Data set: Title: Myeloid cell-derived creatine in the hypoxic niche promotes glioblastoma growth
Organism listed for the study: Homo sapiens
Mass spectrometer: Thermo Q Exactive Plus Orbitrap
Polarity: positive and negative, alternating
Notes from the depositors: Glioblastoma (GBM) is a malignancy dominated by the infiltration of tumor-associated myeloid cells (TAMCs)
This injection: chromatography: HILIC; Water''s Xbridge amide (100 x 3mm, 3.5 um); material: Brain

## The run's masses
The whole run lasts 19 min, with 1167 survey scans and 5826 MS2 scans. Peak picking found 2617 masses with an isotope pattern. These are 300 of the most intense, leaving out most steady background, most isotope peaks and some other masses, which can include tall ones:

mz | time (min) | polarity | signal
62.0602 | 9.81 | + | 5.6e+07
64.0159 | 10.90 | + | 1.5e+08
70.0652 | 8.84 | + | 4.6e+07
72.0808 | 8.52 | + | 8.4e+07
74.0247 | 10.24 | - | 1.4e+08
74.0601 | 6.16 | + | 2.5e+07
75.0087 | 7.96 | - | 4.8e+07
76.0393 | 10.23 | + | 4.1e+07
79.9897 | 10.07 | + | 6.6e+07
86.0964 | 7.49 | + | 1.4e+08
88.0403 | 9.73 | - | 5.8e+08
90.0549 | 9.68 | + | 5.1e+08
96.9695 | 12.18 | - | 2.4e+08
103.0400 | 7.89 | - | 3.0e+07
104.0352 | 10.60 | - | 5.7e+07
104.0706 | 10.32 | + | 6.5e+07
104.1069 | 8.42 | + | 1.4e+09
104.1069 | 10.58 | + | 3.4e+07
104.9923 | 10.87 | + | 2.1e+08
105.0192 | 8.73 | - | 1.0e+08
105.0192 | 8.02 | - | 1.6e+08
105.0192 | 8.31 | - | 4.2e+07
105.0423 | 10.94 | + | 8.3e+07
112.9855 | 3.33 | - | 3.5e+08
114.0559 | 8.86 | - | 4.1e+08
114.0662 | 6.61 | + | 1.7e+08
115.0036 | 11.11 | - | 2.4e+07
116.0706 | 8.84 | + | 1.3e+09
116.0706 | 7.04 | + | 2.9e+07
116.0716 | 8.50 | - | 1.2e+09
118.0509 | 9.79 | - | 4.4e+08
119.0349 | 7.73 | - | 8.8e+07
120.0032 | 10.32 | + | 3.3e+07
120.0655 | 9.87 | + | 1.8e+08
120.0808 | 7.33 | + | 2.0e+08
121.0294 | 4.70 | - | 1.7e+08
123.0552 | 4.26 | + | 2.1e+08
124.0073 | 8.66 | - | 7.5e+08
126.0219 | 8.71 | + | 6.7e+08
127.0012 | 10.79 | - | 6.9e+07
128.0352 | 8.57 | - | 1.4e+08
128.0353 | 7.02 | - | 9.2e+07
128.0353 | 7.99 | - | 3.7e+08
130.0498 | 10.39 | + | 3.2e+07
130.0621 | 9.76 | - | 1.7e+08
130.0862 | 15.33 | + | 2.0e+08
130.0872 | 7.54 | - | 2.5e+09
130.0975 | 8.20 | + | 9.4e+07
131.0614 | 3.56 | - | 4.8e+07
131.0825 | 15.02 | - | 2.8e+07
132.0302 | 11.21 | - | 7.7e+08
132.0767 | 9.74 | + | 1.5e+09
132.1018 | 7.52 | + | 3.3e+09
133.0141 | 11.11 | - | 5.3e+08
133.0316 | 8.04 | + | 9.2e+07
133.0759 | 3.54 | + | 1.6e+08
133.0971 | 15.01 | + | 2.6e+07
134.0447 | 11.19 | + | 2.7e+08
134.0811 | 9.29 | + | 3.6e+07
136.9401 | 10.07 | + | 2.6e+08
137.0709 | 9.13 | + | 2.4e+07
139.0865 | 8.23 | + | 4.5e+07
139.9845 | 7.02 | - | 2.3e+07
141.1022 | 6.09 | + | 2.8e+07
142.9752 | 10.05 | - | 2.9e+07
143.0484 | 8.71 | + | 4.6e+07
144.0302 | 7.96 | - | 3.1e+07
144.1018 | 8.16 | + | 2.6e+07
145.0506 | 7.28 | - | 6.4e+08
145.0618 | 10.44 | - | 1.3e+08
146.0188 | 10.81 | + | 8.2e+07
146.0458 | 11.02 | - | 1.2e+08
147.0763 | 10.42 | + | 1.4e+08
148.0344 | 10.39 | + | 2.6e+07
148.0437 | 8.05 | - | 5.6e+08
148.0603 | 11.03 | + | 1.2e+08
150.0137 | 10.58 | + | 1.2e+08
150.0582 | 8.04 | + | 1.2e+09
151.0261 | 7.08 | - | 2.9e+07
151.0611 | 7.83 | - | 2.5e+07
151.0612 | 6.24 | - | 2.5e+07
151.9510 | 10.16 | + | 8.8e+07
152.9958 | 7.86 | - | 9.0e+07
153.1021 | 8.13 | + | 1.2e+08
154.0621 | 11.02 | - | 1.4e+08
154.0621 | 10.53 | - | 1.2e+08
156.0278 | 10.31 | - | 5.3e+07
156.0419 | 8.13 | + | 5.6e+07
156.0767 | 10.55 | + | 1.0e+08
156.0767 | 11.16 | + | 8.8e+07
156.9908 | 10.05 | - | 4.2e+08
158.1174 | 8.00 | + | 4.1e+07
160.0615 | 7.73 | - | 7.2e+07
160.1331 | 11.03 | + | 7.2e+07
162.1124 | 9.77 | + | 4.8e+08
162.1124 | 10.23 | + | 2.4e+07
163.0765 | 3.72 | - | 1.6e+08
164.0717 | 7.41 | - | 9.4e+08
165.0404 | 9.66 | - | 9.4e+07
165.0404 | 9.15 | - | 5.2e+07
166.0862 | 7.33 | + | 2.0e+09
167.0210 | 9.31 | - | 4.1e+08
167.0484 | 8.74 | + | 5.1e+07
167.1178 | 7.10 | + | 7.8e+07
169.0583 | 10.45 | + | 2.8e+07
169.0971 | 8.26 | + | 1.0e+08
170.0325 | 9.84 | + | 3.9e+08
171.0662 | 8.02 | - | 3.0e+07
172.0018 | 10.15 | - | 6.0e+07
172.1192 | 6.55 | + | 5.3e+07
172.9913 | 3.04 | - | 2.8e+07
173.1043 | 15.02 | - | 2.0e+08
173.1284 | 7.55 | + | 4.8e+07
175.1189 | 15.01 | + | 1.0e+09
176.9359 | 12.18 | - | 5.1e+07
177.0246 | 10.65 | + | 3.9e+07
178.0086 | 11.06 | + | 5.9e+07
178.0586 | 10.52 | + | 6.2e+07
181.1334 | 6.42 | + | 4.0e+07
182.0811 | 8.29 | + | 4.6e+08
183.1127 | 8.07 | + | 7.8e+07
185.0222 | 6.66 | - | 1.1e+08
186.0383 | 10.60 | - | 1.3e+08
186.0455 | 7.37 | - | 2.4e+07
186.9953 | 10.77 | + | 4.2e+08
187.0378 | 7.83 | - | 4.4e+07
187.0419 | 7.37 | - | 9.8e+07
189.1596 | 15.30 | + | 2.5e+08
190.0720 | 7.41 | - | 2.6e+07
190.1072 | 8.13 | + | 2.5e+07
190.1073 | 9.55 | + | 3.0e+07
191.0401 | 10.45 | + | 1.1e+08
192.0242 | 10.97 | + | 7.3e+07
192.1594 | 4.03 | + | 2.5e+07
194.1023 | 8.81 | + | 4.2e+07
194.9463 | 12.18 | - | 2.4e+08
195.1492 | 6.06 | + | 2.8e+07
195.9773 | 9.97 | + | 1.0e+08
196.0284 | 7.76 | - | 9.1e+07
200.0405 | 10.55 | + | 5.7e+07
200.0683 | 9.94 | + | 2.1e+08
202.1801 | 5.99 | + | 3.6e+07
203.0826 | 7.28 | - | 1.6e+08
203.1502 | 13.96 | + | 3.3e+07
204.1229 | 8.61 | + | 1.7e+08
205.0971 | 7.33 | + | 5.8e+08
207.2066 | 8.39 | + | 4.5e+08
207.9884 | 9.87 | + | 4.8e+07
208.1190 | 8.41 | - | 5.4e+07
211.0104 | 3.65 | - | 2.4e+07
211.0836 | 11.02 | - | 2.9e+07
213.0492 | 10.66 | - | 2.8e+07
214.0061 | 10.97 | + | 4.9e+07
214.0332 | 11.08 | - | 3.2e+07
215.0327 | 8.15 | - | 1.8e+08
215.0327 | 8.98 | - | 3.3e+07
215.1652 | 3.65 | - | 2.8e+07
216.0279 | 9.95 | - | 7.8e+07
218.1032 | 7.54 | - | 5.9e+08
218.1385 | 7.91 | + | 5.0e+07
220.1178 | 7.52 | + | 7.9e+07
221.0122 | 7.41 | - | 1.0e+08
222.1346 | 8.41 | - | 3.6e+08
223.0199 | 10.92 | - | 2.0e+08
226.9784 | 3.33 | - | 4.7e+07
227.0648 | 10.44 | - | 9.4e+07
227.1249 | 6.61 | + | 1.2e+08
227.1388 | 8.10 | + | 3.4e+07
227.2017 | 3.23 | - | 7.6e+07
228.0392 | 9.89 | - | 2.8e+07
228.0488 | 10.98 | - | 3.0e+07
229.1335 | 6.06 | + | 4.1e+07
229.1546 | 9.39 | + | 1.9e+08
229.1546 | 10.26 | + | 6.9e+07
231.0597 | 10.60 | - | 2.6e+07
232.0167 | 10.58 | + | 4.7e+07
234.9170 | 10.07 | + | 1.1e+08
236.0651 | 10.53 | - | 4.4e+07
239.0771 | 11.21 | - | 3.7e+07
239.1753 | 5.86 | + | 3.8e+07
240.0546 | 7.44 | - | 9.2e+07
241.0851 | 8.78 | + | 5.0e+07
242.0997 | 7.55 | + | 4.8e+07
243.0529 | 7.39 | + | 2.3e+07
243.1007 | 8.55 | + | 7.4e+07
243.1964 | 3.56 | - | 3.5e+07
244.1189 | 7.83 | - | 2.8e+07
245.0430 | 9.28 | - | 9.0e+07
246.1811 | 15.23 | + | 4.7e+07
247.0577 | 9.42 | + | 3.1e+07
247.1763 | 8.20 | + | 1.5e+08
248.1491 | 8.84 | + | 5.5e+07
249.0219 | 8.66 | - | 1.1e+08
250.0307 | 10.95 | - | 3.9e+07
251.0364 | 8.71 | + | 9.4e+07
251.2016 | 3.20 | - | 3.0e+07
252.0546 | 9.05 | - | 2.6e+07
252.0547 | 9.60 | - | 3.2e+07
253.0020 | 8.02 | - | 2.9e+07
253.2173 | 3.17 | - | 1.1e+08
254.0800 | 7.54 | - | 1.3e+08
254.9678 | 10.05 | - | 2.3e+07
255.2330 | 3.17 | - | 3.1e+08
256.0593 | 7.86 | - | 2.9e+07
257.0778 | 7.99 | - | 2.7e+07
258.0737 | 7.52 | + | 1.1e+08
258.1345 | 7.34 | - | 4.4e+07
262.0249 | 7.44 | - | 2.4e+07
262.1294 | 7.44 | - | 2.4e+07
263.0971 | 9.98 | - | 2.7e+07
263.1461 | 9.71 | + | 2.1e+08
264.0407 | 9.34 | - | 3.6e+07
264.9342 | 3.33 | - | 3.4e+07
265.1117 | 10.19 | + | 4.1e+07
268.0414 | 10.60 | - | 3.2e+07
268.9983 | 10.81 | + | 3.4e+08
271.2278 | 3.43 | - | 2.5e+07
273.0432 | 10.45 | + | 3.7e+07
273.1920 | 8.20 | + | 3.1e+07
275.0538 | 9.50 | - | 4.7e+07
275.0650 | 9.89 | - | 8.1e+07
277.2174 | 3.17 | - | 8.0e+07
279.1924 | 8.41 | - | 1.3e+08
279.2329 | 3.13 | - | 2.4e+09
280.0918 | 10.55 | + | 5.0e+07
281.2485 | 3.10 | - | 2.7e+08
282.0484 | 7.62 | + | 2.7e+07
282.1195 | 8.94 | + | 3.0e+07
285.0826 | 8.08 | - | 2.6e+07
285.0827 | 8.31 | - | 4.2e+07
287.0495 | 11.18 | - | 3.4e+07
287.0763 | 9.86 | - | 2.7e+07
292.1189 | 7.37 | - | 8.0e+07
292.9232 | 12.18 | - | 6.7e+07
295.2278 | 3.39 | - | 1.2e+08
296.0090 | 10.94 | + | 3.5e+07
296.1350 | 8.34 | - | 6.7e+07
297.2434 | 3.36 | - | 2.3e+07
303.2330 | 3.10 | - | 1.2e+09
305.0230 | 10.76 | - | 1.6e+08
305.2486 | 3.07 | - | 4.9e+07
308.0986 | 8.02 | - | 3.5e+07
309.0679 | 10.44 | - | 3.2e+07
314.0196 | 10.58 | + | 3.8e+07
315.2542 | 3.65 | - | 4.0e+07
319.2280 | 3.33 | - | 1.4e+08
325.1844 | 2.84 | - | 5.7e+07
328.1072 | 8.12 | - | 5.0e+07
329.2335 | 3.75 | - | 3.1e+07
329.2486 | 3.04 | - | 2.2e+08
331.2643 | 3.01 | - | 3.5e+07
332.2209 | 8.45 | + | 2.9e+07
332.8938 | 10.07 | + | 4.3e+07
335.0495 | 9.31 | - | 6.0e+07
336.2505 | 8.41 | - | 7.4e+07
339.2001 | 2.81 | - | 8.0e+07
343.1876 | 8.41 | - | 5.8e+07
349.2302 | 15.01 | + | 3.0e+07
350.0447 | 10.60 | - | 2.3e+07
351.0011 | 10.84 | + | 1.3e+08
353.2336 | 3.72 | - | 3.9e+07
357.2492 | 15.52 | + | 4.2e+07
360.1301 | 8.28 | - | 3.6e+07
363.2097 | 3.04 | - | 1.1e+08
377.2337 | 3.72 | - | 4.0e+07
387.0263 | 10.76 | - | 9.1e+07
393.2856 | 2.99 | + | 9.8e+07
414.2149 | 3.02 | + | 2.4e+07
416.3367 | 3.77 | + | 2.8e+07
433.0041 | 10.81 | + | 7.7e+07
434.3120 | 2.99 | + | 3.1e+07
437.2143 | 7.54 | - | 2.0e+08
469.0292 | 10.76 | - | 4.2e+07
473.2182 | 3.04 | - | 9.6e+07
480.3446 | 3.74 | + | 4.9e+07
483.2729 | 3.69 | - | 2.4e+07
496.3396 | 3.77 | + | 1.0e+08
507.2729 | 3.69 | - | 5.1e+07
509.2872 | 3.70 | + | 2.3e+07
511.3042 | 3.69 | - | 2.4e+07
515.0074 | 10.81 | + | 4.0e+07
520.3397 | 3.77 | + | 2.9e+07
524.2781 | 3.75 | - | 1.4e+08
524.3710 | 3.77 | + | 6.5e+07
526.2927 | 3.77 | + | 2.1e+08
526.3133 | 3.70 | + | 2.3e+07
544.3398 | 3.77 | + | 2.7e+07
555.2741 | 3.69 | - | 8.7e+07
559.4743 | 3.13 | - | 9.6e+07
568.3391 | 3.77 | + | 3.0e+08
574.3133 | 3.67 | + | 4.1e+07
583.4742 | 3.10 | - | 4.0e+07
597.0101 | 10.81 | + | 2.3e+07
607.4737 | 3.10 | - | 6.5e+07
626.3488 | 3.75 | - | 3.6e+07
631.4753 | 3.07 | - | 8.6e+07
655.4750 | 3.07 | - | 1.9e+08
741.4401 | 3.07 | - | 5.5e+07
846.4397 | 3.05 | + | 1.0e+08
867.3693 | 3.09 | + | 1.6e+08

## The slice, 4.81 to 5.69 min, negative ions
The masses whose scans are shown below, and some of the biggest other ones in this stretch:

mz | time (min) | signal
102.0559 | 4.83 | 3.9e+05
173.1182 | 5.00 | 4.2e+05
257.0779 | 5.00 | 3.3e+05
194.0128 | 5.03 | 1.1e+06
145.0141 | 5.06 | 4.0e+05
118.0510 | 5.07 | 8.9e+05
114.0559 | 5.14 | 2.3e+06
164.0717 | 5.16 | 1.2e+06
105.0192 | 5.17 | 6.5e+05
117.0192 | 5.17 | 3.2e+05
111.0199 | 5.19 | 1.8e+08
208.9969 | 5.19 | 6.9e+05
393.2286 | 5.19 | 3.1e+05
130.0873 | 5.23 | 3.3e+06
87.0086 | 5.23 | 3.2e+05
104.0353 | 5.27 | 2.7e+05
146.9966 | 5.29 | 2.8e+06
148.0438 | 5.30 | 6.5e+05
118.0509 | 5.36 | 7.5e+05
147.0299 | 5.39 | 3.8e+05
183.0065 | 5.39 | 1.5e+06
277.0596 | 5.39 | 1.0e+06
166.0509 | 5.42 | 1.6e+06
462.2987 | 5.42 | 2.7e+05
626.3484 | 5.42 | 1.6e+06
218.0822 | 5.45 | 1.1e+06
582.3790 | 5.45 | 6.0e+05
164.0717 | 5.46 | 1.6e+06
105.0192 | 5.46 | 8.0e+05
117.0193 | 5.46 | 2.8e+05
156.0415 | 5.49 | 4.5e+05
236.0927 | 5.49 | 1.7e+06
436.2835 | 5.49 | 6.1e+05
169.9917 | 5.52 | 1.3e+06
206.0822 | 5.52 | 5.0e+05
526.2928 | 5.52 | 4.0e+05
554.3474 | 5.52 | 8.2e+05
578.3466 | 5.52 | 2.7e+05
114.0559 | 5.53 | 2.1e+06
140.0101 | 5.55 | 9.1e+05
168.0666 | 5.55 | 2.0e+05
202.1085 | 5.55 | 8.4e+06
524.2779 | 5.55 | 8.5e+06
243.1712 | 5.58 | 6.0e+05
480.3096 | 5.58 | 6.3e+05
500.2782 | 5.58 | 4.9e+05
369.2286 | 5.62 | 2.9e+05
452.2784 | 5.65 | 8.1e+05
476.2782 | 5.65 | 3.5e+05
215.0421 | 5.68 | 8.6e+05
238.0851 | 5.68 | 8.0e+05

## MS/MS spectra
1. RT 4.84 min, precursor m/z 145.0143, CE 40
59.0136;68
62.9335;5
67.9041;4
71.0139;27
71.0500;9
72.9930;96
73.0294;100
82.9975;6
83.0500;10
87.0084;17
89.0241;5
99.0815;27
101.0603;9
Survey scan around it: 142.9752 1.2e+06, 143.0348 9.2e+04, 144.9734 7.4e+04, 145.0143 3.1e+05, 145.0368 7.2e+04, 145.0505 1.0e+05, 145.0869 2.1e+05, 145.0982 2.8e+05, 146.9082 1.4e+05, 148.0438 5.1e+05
Ion formula C5H5O5-; adduct and structure open.
Annotated peaks: 89.0241: C3H5O3- loss of C2O2; 87.0084: C3H3O3- loss of C2H2O2; 73.0294: C3H5O2- loss of C2O3; 72.9930: C2HO3- loss of C3H4O2; 71.0139: C3H3O2- loss of C2H2O3; 59.0136: C2H3O2- loss of C3H2O3

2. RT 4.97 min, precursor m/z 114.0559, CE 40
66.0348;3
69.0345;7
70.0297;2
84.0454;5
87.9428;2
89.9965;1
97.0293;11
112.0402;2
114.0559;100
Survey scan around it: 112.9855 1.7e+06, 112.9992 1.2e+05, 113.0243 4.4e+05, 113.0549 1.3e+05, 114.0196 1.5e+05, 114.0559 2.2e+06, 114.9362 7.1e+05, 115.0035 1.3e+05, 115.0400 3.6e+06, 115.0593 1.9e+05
Tentatively Allylglycine, C=CCC(N)C(=O)O (C5H9NO2, [M-H]-). Class: Carboxylic acids and derivatives.
Possible structures for C5H9NO2 [M-H]- (probability): Allylglycine, C=CCC(N)C(=O)O (0.55); N-(4-hydroxybut-2-enyl)formamide, O=CNCC=CCO (0.03); Proline, O=C(O)C1CCCN1 (0.03); other (0.39)
Annotated peaks: 114.0559: C5H8NO2- precursor; 97.0293: C5H5O2- loss of NH3; 84.0454: C4H6NO- loss of CH2O; 70.0297: C3H4NO- loss of C2H4O; 69.0345: C4H5O- loss of CH3NO; 66.0348: C4H4N- loss of CH4O2

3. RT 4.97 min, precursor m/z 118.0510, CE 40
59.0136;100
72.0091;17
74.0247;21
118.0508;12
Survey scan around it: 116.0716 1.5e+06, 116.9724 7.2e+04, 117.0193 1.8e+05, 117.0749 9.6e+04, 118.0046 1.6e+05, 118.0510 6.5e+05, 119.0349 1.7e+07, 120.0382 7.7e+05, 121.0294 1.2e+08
Likely formula C4H9NO3 ([M-H]-, ion C4H8NO3-).
Possible structures for C4H9NO3 [M-H]- (probability): threonine, CC(O)C(N)C(=O)O (0.44); N-hydroxy-N-(2-hydroxyethyl)acetamide, CC(=O)N(O)CCO (0.09); .gamma.-Amino-.beta.-hydroxybutyric acid, NCC(O)CC(=O)O (0.08); N-ethoxy-N-hydroxyacetamide, CCON(O)C(C)=O (0.08); N-hydroxy-N-(1-hydroxyethyl)acetamide, CC(=O)N(O)C(C)O (0.05); other (0.26)
Annotated peaks: 118.0508: C4H8NO3- precursor; 74.0247: C2H4NO2- loss of C2H4O; 72.0091: C2H2NO2- loss of C2H6O; 59.0136: C2H3O2- loss of C2H5NO

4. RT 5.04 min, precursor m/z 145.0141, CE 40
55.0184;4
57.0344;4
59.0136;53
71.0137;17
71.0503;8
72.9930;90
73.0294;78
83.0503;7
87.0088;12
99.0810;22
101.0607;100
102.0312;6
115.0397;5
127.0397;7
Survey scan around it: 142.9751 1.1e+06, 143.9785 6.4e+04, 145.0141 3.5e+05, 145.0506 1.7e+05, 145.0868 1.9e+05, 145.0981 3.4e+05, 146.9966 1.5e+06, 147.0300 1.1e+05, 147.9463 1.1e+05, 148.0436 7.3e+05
Ion formula C5H5O5-; adduct and structure open. The spectrum may be mixed.
Annotated peaks: 87.0088: C3H3O3- loss of C2H2O2; 73.0294: C3H5O2- loss of C2O3; 72.9930: C2HO3- loss of C3H4O2; 71.0137: C3H3O2- loss of C2H2O3; 59.0136: C2H3O2- loss of C3H2O3; 57.0344: C3H5O- loss of C2O4

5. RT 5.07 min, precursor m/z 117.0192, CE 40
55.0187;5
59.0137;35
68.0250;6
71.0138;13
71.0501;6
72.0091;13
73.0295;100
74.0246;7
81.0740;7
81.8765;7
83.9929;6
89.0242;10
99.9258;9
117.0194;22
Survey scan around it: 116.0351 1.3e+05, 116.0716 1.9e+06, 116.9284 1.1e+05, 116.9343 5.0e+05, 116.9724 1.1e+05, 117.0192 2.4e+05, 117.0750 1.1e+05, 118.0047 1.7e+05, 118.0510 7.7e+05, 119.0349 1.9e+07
Ion formula C4H5O4-; adduct and structure open.
Annotated peaks: 117.0194: C4H5O4- precursor; 89.0242: C3H5O3- loss of CO; 73.0295: C3H5O2- loss of CO2; 71.0138: C3H3O2- loss of CH2O2; 59.0137: C2H3O2- loss of C2H2O2; 55.0187: C3H3O- loss of CH2O3

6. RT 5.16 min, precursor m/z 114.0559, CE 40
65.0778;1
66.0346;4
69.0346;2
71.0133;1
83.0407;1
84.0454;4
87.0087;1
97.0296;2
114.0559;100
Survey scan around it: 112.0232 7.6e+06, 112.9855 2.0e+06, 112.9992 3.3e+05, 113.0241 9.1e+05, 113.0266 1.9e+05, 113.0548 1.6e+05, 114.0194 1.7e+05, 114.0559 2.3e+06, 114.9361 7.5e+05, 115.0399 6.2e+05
Likely formula C5H9NO2 ([M-H]-, ion C5H8NO2-).
Annotated peaks: 114.0559: C5H8NO2- precursor; 97.0296: C5H5O2- loss of NH3; 84.0454: C4H6NO- loss of CH2O; 71.0133: C3H3O2- loss of C2H5N; 69.0346: C4H5O- loss of CH3NO; 66.0346: C4H4N- loss of CH4O2

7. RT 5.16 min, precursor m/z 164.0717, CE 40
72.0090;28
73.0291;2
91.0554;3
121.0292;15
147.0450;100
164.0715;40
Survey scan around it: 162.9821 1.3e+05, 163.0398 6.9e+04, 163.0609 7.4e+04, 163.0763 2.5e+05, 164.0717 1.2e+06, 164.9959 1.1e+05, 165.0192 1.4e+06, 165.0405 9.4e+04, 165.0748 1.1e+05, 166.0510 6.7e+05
Tentatively Phenylalanine, NC(Cc1ccccc1)C(=O)O (C9H11NO2, [M-H]-). Class: Carboxylic acids and derivatives.
Possible structures for C9H11NO2 [M-H]- (probability): Phenylalanine, NC(Cc1ccccc1)C(=O)O (0.66); other (0.34)
Annotated peaks: 164.0715: C9H10NO2- precursor; 147.0450: C9H7O2- loss of NH3; 121.0292: C7H5O2- loss of C2H5N; 72.0090: C2H2NO2- loss of C7H8

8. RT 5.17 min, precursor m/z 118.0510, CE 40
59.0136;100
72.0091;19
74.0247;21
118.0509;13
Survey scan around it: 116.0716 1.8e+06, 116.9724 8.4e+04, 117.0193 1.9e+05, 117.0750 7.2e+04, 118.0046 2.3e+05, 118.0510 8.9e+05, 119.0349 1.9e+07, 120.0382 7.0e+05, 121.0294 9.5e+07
Likely formula C4H9NO3 ([M-H]-, ion C4H8NO3-). Class: Carboxylic acids and derivatives.
Possible structures for C4H9NO3 [M-H]- (probability): threonine, CC(O)C(N)C(=O)O (0.44); N-hydroxy-N-(2-hydroxyethyl)acetamide, CC(=O)N(O)CCO (0.09); .gamma.-Amino-.beta.-hydroxybutyric acid, NCC(O)CC(=O)O (0.08); N-ethoxy-N-hydroxyacetamide, CCON(O)C(C)=O (0.08); N-hydroxy-N-(1-hydroxyethyl)acetamide, CC(=O)N(O)C(C)O (0.05); other (0.26)
Annotated peaks: 118.0509: C4H8NO3- precursor; 74.0247: C2H4NO2- loss of C2H4O; 72.0091: C2H2NO2- loss of C2H6O; 59.0136: C2H3O2- loss of C2H5NO

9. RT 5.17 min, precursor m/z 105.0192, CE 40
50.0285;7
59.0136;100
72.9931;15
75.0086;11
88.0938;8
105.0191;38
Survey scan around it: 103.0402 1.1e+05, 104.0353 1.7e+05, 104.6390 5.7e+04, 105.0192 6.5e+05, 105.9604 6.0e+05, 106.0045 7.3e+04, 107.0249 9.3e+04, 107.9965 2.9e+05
Ion formula C3H5O4-; adduct and structure open.
Annotated peaks: 105.0191: C3H5O4- precursor; 75.0086: C2H3O3- loss of CH2O; 72.9931: C2HO3- loss of CH4O; 59.0136: C2H3O2- loss of CH2O2

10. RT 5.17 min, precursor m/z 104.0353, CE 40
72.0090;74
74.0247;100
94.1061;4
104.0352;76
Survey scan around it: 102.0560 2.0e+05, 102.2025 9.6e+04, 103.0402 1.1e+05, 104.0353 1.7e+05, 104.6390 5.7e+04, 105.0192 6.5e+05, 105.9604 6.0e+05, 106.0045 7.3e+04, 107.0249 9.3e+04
Likely formula C3H7NO3 ([M-H]-, ion C3H6NO3-). Class: Carboxylic acids and derivatives.
Possible structures for C3H7NO3 [M-H]- (probability): SERINE, NC(CO)C(=O)O (0.48); 2,3-dihydroxypropanamide, NC(=O)C(O)CO (0.11); other (0.41)
Annotated peaks: 104.0352: C3H6NO3- precursor; 74.0247: C2H4NO2- loss of CH2O; 72.0090: C2H2NO2- loss of CH4O

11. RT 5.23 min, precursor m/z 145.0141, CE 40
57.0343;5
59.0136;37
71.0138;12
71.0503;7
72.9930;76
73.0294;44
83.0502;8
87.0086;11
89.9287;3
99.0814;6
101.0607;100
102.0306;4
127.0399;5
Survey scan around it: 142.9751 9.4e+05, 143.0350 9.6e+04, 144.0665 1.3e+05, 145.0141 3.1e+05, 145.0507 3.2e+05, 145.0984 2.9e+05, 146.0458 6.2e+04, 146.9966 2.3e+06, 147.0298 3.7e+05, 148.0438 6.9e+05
Ion formula C5H5O5-; adduct and structure open. The spectrum may be mixed.
Annotated peaks: 87.0086: C3H3O3- loss of C2H2O2; 73.0294: C3H5O2- loss of C2O3; 72.9930: C2HO3- loss of C3H4O2; 71.0138: C3H3O2- loss of C2H2O3; 59.0136: C2H3O2- loss of C3H2O3; 57.0343: C3H5O- loss of C2O4

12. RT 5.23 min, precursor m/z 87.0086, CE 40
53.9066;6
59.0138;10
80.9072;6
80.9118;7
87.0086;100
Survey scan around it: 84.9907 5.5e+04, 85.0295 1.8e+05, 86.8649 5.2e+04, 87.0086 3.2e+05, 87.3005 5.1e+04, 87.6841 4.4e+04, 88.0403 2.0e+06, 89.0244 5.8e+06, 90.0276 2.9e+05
Likely formula C3H4O3 ([M-H]-, ion C3H3O3-).

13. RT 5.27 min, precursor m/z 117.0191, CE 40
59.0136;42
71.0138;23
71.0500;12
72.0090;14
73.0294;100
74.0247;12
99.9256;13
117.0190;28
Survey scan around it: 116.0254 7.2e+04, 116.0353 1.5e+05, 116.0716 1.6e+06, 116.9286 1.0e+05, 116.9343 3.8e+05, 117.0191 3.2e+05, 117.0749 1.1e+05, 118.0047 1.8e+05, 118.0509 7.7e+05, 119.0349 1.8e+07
Ion formula C4H5O4-; adduct and structure open.
Annotated peaks: 117.0190: C4H5O4- precursor; 73.0294: C3H5O2- loss of CO2; 71.0138: C3H3O2- loss of CH2O2; 59.0136: C2H3O2- loss of C2H2O2

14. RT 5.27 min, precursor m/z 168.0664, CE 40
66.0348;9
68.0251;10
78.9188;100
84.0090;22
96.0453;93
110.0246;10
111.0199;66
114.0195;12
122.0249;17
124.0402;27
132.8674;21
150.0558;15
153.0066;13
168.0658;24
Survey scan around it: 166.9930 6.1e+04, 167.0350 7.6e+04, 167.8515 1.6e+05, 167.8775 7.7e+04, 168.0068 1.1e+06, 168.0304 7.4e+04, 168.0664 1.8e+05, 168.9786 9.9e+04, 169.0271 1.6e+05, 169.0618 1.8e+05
Best ion formula, uncertain: C8H10NO3-. The spectrum may be mixed.

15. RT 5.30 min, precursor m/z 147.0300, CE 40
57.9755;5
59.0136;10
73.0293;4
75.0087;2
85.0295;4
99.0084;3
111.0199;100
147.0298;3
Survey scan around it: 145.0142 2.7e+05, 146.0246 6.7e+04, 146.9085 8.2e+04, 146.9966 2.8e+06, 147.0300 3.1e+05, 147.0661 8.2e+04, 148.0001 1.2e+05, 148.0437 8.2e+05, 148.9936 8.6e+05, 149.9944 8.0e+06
Best ion formula, uncertain: C5H7O5-. Some main peaks are unassigned, so the spectrum may be mixed. The spectrum may be mixed.

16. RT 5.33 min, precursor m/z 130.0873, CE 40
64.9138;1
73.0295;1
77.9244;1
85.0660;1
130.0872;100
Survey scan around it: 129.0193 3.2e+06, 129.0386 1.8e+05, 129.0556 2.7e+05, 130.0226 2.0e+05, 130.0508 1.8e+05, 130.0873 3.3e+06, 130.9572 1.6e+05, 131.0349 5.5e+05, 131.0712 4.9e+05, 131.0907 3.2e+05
Ion formula C6H12NO2-; adduct and structure open.
Annotated peaks: 130.0872: C6H12NO2- precursor; 85.0660: C5H9O- loss of CH3NO; 73.0295: C3H5O2- loss of C3H7N

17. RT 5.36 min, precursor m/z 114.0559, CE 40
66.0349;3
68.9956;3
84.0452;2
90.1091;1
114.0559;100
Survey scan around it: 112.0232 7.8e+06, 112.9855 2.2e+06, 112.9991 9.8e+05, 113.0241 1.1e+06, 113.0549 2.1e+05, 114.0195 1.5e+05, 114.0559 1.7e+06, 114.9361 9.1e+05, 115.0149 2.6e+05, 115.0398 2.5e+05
Likely formula C5H9NO2 ([M-H]-, ion C5H8NO2-).
Possible structures for C5H9NO2 [M-H]- (probability): O=C1NC1CCCO (in silico) (0.10); other (0.90)
Annotated peaks: 114.0559: C5H8NO2- precursor; 84.0452: C4H6NO- loss of CH2O; 66.0349: C4H4N- loss of CH4O2

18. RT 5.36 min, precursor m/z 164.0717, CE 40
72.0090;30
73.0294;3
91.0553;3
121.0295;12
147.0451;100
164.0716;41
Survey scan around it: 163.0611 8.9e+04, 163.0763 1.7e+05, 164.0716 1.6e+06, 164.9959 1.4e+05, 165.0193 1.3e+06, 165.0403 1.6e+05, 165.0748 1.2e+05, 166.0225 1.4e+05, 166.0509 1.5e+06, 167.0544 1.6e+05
Tentatively Phenylalanine, NC(Cc1ccccc1)C(=O)O (C9H11NO2, [M-H]-).
Possible structures for C9H11NO2 [M-H]- (probability): Phenylalanine, NC(Cc1ccccc1)C(=O)O (0.66); other (0.34)
Annotated peaks: 164.0716: C9H10NO2- precursor; 147.0451: C9H7O2- loss of NH3; 121.0295: C7H5O2- loss of C2H5N; 72.0090: C2H2NO2- loss of C7H8

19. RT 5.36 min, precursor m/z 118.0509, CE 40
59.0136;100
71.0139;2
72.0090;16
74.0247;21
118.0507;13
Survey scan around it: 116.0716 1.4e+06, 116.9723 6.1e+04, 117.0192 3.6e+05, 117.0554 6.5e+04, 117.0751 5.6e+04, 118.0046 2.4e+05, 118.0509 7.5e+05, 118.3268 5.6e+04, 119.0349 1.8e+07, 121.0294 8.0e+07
Likely formula C4H9NO3 ([M-H]-, ion C4H8NO3-). Class: Carboxylic acids and derivatives.
Possible structures for C4H9NO3 [M-H]- (probability): threonine, CC(O)C(N)C(=O)O (0.44); N-hydroxy-N-(2-hydroxyethyl)acetamide, CC(=O)N(O)CCO (0.09); .gamma.-Amino-.beta.-hydroxybutyric acid, NCC(O)CC(=O)O (0.08); N-ethoxy-N-hydroxyacetamide, CCON(O)C(C)=O (0.08); N-hydroxy-N-(1-hydroxyethyl)acetamide, CC(=O)N(O)C(C)O (0.05); other (0.26)
Annotated peaks: 118.0507: C4H8NO3- precursor; 74.0247: C2H4NO2- loss of C2H4O; 72.0090: C2H2NO2- loss of C2H6O; 59.0136: C2H3O2- loss of C2H5NO

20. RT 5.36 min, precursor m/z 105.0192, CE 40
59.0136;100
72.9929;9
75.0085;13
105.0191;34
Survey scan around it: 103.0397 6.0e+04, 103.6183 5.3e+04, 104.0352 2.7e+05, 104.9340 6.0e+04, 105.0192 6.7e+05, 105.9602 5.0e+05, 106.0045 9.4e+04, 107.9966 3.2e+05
Ion formula C3H5O4-; adduct and structure open.
Annotated peaks: 105.0191: C3H5O4- precursor; 75.0085: C2H3O3- loss of CH2O; 72.9929: C2HO3- loss of CH4O; 59.0136: C2H3O2- loss of CH2O2

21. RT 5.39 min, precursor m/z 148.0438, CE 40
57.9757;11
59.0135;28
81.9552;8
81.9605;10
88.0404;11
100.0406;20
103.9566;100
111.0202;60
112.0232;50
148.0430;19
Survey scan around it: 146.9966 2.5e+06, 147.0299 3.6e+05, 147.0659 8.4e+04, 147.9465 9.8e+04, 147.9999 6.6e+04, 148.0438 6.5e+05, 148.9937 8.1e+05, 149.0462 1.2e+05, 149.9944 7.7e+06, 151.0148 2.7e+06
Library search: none. No formula scored well. Losses from the precursor: 2 H2O to 112.0232, CH4S to 100.0406. Fragments with one fitting formula: 100.0406 C4H6NO2-, 88.0404 C3H6NO2-, 59.0135 C2H3O2-.

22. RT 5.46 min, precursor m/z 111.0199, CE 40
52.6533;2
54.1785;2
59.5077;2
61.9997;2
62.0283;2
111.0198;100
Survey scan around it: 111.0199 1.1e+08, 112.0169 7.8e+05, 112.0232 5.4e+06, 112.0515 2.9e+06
Best ion formula, uncertain: C4H3N2O2-. This scan alone may not settle the call.

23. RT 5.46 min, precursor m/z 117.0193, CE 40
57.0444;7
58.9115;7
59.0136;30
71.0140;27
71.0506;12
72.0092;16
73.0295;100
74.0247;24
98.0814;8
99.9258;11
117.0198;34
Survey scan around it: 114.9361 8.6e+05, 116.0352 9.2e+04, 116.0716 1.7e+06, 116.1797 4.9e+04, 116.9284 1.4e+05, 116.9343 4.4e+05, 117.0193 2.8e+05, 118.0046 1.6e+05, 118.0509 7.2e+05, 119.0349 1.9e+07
Ion formula C4H5O4-; adduct and structure open.
Annotated peaks: 117.0198: C4H5O4- precursor; 73.0295: C3H5O2- loss of CO2; 71.0140: C3H3O2- loss of CH2O2; 59.0136: C2H3O2- loss of C2H2O2

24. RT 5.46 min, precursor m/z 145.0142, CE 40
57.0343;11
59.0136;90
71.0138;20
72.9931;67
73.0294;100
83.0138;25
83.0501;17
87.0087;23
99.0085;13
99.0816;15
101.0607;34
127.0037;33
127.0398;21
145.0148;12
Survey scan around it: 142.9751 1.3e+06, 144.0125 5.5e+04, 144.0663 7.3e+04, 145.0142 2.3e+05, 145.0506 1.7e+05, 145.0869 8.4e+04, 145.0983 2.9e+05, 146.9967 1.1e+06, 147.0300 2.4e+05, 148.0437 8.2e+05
Ion formula C5H5O5-; adduct and structure open.
Annotated peaks: 145.0148: C5H5O5- precursor; 127.0037: C5H3O4- loss of H2O; 99.0085: C4H3O3- loss of CH2O2; 87.0087: C3H3O3- loss of C2H2O2; 83.0138: C4H3O2- loss of CH2O3; 73.0294: C3H5O2- loss of C2O3; 72.9931: C2HO3- loss of C3H4O2; 71.0138: C3H3O2- loss of C2H2O3; 59.0136: C2H3O2- loss of C3H2O3; 57.0343: C3H5O- loss of C2O4

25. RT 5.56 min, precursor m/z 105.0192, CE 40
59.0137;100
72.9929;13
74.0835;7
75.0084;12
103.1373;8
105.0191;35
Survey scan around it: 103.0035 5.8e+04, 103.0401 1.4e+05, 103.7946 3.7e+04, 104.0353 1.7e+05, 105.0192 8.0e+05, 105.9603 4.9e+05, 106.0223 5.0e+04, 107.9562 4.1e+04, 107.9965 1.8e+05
Ion formula C3H5O4-; adduct and structure open.
Annotated peaks: 105.0191: C3H5O4- precursor; 75.0084: C2H3O3- loss of CH2O; 72.9929: C2HO3- loss of CH4O; 59.0137: C2H3O2- loss of CH2O2

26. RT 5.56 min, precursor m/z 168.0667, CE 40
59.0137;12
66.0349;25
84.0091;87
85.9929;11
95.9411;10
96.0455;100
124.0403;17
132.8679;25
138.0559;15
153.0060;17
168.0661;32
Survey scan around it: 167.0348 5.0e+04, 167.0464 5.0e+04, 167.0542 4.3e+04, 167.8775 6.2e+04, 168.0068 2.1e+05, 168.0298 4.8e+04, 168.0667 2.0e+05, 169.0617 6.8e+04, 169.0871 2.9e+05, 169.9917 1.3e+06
Ion formula C8H10NO3-; adduct and structure open.
Annotated peaks: 168.0661: C8H10NO3- precursor; 138.0559: C7H8NO2- loss of CH2O; 124.0403: C6H6NO2- loss of C2H4O; 96.0455: C5H6NO- loss of C3H4O2; 84.0091: C3H2NO2- loss of C5H8O; 66.0349: C4H4N-; 59.0137: C2H3O2-

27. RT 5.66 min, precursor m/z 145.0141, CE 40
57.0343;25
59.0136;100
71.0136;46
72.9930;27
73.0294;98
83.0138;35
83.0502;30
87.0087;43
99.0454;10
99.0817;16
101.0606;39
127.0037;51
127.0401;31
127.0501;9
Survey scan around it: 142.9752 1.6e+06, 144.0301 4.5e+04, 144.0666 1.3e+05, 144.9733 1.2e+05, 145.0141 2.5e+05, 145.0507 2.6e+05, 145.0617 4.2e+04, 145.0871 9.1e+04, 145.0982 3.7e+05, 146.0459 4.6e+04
Ion formula C5H5O5-; adduct and structure open.
Annotated peaks: 127.0037: C5H3O4- loss of H2O; 87.0087: C3H3O3- loss of C2H2O2; 83.0138: C4H3O2- loss of CH2O3; 73.0294: C3H5O2- loss of C2O3; 72.9930: C2HO3- loss of C3H4O2; 71.0136: C3H3O2- loss of C2H2O3; 59.0136: C2H3O2- loss of C3H2O3; 57.0343: C3H5O- loss of C2O4

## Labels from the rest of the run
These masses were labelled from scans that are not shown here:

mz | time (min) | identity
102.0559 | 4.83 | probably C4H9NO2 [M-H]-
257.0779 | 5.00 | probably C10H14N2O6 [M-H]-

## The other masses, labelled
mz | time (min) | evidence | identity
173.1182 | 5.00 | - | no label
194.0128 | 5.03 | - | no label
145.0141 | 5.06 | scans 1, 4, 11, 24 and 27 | C5H5O5-
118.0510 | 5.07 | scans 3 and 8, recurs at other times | probably C4H9NO3 [M-H]- (perhaps background, or a peak's tail)
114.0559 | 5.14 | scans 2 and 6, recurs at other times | tentatively Allylglycine, C5H9NO2 [M-H]- (perhaps background, or a peak's tail)
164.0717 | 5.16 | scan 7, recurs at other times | tentatively Phenylalanine, C9H11NO2 [M-H]- (perhaps background, or a peak's tail)
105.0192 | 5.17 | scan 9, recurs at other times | C3H5O4- (perhaps background, or a peak's tail)
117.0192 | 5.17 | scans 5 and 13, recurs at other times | C4H5O4- (perhaps background, or a peak's tail)
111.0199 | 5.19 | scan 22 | tentatively C4H3N2O2-
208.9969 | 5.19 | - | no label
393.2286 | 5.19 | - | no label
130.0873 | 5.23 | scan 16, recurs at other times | C6H12NO2- (perhaps background, or a peak's tail)
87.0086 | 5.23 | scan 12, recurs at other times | probably C3H4O3 [M-H]- (perhaps background, or a peak's tail)
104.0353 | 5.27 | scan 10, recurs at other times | probably C3H7NO3 [M-H]- (perhaps background, or a peak's tail)
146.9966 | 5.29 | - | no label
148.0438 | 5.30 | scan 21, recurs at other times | no label (perhaps background, or a peak's tail)
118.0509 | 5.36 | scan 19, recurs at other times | probably C4H9NO3 [M-H]- (perhaps background, or a peak's tail)
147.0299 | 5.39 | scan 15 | tentatively C5H7O5- (the spectrum may be mixed)
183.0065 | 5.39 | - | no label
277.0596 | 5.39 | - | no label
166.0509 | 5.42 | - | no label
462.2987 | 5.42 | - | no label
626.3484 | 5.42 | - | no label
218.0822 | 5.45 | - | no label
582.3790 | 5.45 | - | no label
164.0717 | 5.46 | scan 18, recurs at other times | tentatively Phenylalanine, C9H11NO2 [M-H]- (perhaps background, or a peak's tail)
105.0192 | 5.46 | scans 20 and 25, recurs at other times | C3H5O4- (perhaps background, or a peak's tail)
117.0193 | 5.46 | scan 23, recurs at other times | C4H5O4- (perhaps background, or a peak's tail)
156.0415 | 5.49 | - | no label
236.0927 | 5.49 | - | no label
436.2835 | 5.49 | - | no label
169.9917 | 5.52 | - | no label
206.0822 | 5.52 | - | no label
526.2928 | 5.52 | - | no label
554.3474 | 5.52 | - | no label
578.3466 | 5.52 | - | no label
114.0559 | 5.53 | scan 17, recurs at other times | probably C5H9NO2 [M-H]- (perhaps background, or a peak's tail)
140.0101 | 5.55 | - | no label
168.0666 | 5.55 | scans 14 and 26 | tentatively C8H10NO3- (the spectrum may be mixed)
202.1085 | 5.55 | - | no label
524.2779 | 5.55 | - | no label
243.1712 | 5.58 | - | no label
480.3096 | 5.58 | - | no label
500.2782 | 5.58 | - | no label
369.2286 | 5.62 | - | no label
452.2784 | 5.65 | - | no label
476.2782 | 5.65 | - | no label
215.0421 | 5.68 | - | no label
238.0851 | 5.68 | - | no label